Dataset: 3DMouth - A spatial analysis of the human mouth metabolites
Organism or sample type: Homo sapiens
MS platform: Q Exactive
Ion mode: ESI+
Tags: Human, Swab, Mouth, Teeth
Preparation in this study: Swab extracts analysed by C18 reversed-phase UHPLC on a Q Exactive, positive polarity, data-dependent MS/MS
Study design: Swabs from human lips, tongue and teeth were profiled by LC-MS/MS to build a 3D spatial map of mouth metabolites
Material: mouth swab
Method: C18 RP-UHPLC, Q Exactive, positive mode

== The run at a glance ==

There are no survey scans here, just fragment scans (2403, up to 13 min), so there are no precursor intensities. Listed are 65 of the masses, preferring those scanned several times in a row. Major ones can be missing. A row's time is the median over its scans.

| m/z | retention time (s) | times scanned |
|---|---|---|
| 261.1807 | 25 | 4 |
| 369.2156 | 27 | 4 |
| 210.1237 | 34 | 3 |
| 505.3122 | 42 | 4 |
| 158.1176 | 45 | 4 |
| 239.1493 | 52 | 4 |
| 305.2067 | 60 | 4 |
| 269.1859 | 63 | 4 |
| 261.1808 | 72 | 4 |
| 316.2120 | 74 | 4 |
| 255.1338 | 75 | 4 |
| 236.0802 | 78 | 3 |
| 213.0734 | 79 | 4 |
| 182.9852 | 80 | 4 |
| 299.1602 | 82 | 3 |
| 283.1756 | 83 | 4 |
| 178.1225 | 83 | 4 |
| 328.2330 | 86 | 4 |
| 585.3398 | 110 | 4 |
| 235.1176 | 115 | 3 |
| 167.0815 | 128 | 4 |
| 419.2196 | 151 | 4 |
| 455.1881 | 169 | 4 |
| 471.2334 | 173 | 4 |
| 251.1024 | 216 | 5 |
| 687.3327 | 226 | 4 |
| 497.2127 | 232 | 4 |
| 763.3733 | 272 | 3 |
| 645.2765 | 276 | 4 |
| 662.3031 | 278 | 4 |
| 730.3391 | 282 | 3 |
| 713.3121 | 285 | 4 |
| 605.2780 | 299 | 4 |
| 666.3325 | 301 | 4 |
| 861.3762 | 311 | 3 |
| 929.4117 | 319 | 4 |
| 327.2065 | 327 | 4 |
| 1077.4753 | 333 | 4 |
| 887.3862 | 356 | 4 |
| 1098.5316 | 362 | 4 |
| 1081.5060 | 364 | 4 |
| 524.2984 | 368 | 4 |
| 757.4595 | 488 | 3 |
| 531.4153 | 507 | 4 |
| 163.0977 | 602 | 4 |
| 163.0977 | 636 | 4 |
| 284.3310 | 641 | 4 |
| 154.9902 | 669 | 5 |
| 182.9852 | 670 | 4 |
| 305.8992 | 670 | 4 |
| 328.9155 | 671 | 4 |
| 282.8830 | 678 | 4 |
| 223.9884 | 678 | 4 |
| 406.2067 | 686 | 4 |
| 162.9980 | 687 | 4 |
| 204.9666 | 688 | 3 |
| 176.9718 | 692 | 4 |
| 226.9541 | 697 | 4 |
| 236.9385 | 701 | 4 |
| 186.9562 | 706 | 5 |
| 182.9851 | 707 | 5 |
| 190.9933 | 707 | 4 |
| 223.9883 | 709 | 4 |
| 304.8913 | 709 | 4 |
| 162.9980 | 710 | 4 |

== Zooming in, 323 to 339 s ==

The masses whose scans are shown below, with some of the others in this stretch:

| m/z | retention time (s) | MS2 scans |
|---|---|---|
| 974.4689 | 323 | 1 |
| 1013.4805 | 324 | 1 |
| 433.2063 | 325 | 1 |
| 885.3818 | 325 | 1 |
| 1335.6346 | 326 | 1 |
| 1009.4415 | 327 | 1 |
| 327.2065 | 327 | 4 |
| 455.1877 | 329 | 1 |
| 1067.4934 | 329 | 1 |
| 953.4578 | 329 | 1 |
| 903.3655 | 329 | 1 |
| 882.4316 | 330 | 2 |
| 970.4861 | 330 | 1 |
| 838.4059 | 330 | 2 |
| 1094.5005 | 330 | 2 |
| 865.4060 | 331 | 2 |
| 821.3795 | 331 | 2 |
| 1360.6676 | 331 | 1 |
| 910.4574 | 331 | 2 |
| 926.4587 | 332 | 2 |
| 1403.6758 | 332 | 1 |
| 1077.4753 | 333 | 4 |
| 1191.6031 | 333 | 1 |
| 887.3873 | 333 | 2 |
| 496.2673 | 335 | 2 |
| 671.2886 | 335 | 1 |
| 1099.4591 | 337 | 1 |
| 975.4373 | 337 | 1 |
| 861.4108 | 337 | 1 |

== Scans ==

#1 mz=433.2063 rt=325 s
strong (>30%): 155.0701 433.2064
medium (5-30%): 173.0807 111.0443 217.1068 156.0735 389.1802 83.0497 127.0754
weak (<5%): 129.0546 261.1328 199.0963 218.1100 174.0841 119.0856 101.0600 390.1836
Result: [M+H]+ of C20H32O10; best candidate, uncertain: 1,4,7,14,17,20-hexaoxacyclohexacosane-8,13,21,26-tetrone, O=C1CCCCC(=O)OCCOCCOC(=O)CCCCC(=O)OCCOCCO1.
Possible structures for C20H32O10 [M+H]+ (probability): 1,4,7,14,17,20-hexaoxacyclohexacosane-8,13,21,26-tetrone, O=C1CCCCC(=O)OCCOCCOC(=O)CCCCC(=O)OCCOCCO1, p=0.67; not listed, p=0.33
Assigned peaks: 83.0497 C5H7O+; 111.0443 C6H7O2+; 127.0754 C7H11O2+; 217.1068 C10H17O5+; 389.1802 C18H29O9+ (C2H4O lost); 433.2064 C20H33O10+ (precursor)

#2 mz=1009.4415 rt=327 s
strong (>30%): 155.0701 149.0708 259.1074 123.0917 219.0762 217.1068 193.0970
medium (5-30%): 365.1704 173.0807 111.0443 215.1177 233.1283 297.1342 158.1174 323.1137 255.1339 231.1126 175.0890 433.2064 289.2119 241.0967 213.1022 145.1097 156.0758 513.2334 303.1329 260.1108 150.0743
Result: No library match. No formula scored well. By mass alone: 123.0917 C7H11N2+.

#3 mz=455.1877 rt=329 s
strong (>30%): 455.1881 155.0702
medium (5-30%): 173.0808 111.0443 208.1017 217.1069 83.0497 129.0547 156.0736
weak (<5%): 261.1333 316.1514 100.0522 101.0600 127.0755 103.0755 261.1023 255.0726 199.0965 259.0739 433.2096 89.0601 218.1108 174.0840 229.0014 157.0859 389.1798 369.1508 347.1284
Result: Tentatively 1,4,7,14,17,20-hexaoxacyclohexacosane-8,13,21,26-tetrone, O=C1CCCCC(=O)OCCOCCOC(=O)CCCCC(=O)OCCOCCO1 or a related isomer (C20H32O10, [M+Na]+). Class: Carboxylic acids and derivatives. This ion alone may not settle the call.
Assigned peaks: 83.0497 C5H7O+; 101.0600 C5H9O2+; 103.0755 C5H11O2+; 111.0443 C6H7O2+; 127.0755 C7H11O2+; 129.0547 C6H9O3+; 199.0965 C10H15O4+; 255.0726 C8H15O9+; 455.1881 C20H32NaO10+ (precursor)

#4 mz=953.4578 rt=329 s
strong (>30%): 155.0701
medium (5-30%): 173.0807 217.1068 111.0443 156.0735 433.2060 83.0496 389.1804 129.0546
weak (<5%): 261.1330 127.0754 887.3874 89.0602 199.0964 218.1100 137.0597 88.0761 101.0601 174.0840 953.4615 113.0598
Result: Ion formula probably C44H73O22+. This ion alone may not settle the call.
Assigned peaks: 83.0496 C5H7O+; 111.0443 C6H7O2+; 127.0754 C7H11O2+; 129.0546 C6H9O3+; 217.1068 C10H17O5+; 261.1330 C12H21O6+; 389.1804 C18H29O9+; 433.2060 C20H33O10+; 887.3874 C42H63O20+; 953.4615 C44H73O22+ (precursor)

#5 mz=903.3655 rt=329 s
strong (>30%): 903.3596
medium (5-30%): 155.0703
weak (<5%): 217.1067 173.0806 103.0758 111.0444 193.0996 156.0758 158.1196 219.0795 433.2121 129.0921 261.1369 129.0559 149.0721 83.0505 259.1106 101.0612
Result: Appears at about the same time as scan 3, and together they fit one molecule, C20H32O10, as [M+Na]+ there and [2M+K]+ here. That would make the ion C40H64KO20+.
Assigned peaks: 83.0505 C5H7O+; 101.0612 C5H9O2+; 103.0758 C5H11O2+; 111.0444 C6H7O2+; 129.0559 C6H9O3+; 129.0921 C7H13O2+; 149.0721 C8H14K+; 193.0996 C10H18KO+; 217.1067 C10H17O5+; 433.2121 C26H34KO3+; 903.3596 C40H64KO20+ (precursor)

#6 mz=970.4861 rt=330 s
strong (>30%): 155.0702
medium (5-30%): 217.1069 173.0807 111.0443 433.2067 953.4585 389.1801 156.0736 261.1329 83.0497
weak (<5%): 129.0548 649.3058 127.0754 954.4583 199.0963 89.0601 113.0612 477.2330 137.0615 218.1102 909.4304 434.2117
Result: Ion formula probably C44H76NO22+.
Assigned peaks: 83.0497 C5H7O+; 111.0443 C6H7O2+; 127.0754 C7H11O2+; 129.0548 C6H9O3+; 217.1069 C10H17O5+; 261.1329 C12H21O6+; 389.1801 C18H29O9+; 433.2067 C20H33O10+; 649.3058 C30H49O15+; 953.4585 C44H73O22+ (NH3 lost)

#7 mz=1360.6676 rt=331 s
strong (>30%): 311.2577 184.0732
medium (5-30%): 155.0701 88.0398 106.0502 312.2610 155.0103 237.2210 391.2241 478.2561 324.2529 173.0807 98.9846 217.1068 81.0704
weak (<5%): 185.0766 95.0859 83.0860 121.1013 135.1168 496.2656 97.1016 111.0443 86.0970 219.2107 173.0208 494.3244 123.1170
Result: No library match. No formula scored well. By mass alone: 106.0502 C3H8NO3+, 88.0398 C3H6NO2+, 81.0704 C6H9+.

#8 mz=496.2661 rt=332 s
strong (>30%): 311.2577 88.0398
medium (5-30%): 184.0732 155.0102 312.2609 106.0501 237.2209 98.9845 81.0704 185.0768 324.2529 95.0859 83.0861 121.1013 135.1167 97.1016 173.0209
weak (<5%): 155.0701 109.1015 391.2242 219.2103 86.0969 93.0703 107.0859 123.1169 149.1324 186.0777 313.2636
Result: Tentatively the lipid LPS 16:1 (C22H42NO9P, [M+H]+).
Assigned peaks: 81.0704 C6H9+; 83.0861 C6H11+; 88.0398 C3H6NO2+; 95.0859 C7H11+; 97.1016 C7H13+; 98.9845 H4O4P+; 106.0501 C3H8NO3+; 109.1015 C8H13+; 121.1013 C9H13+; 135.1167 C10H15+; 155.0102 C3H8O5P+; 173.0209 C3H10O6P+; 184.0732 C5H15NO4P+; 219.2103 C16H27+; 237.2209 C16H29O+; 311.2577 C19H35O3+; 324.2529 C19H34NO3+; 391.2242 C19H36O6P+

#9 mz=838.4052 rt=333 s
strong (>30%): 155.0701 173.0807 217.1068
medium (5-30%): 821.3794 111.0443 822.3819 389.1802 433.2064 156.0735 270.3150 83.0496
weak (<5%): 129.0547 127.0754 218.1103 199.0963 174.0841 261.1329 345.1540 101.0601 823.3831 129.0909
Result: Ion C38H64NO19+, likely [M+NH4]+ of C38H60O19; structure open.
Assigned peaks: 83.0496 C5H7O+; 111.0443 C6H7O2+; 129.0547 C6H9O3+; 217.1068 C10H17O5+; 270.3150 C18H40N+; 389.1802 C18H29O9+; 433.2064 C20H33O10+; 821.3794 C38H61O19+ (NH3 lost)

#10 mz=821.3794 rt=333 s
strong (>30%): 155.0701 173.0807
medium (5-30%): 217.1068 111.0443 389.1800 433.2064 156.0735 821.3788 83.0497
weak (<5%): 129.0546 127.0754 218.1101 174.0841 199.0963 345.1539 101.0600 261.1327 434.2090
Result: Elutes with scan 9, and the two masses fit one molecule, C38H60O19, as [M+NH4]+ there and [M+H]+ here. That would make the ion C38H61O19+.
Possible structures for C38H60O19 [M+H]+ (probability): O=C1CCCCC(=O)OCCOCCOC(=O)CCCCC(=O)OCCOC(=O)CCCCC(=O)OCCOCCOC(=O)CCCCC(=O)OCCOCCO1 (in silico), p=0.18; not listed, p=0.82
Assigned peaks: 83.0497 C5H7O+; 111.0443 C6H7O2+; 127.0754 C7H11O2+; 129.0546 C6H9O3+; 217.1068 C10H17O5+; 389.1800 C18H29O9+; 433.2064 C20H33O10+; 821.3788 C38H61O19+ (precursor)

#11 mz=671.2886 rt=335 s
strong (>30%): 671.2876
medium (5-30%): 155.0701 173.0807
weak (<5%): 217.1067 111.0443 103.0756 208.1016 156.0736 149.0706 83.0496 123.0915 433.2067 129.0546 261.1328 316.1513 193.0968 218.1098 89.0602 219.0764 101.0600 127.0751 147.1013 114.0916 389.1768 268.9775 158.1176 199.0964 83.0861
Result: Ion C30H48NaO15+, likely [M+Na]+ of C30H48O15; structure open. This ion alone may not settle the call.
Assigned peaks: 83.0496 C5H7O+; 89.0602 C4H9O2+; 101.0600 C5H9O2+; 103.0756 C5H11O2+; 111.0443 C6H7O2+; 127.0751 C7H11O2+; 129.0546 C6H9O3+; 671.2876 C30H48NaO15+ (precursor)

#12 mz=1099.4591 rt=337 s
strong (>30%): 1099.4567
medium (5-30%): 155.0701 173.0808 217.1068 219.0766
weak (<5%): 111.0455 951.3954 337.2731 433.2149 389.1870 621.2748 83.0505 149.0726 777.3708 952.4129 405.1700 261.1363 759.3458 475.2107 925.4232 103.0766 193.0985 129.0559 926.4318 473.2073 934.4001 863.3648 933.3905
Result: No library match. No formula scored well. By mass alone: 111.0455 C6H7O2+, 83.0505 C5H7O+.

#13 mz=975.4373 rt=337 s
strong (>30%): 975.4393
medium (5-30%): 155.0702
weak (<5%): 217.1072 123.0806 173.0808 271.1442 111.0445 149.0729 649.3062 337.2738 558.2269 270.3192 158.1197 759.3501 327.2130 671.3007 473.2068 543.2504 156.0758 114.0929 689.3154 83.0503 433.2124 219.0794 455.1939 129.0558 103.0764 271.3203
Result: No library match. No formula scored well. By mass alone: 114.0929 C6H12NO+, 83.0503 C5H7O+.

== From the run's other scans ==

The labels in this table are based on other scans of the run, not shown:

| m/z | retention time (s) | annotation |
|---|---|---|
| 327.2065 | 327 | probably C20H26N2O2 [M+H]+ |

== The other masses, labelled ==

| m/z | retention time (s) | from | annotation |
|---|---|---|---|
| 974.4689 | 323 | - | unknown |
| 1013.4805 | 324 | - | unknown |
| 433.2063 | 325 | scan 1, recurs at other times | tentatively 1,4,7,14,17,20-hexaoxacyclohexacosane-8,13,21,26-tetrone, C20H32O10 [M+H]+, usually a lab contaminant (perhaps background, or a peak's tail) |
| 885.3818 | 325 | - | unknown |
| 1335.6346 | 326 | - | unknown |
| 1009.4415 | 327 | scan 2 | unknown |
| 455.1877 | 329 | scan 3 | tentatively 1,4,7,14,17,20-hexaoxacyclohexacosane-8,13,21,26-tetrone or an isomer, C20H32O10 [M+Na]+, usually a lab contaminant |
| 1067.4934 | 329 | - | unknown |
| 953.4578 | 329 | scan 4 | tentatively C44H73O22+ |
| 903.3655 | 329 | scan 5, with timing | probably [2M+K]+ of the molecule that gives 455.1877 (C20H32O10), usually a lab contaminant |
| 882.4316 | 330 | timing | probably [2M+NH4]+ of the molecule that gives 455.1877 (C20H32O10), usually a lab contaminant |
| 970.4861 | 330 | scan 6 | tentatively C44H76NO22+ |
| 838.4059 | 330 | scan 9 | probably C38H60O19 [M+NH4]+ |
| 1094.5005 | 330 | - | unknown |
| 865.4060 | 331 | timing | probably [2M+H]+ of the molecule that gives 455.1877 (C20H32O10), usually a lab contaminant |
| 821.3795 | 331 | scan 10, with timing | probably [M+H]+ of the molecule that gives 838.4059 (C38H60O19) |
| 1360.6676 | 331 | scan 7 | unknown |
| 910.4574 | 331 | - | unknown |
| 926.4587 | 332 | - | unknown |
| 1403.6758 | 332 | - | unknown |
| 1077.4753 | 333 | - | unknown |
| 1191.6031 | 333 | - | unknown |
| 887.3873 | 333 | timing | probably [2M+Na]+ of the molecule that gives 455.1877 (C20H32O10), usually a lab contaminant |
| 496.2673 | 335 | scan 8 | tentatively LPS 16:1, C22H42NO9P [M+H]+ |
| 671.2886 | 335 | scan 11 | probably C30H48O15 [M+Na]+ |
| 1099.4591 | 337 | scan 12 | unknown |
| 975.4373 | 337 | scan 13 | unknown |
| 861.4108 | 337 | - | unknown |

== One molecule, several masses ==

- At 329 s, 5 masses probably come from one molecule, tentatively 1,4,7,14,17,20-hexaoxacyclohexacosane-8,13,21,26-tetrone or an isomer (C20H32O10), usually a lab contaminant: 455.1877 [M+Na]+, 865.4060 [2M+H]+, 887.3873 [2M+Na]+, 882.4316 [2M+NH4]+ and 903.3655 [2M+K]+.
- At 330 s, 2 masses probably come from one molecule, C38H60O19: 838.4059 [M+NH4]+ and 821.3795 [M+H]+.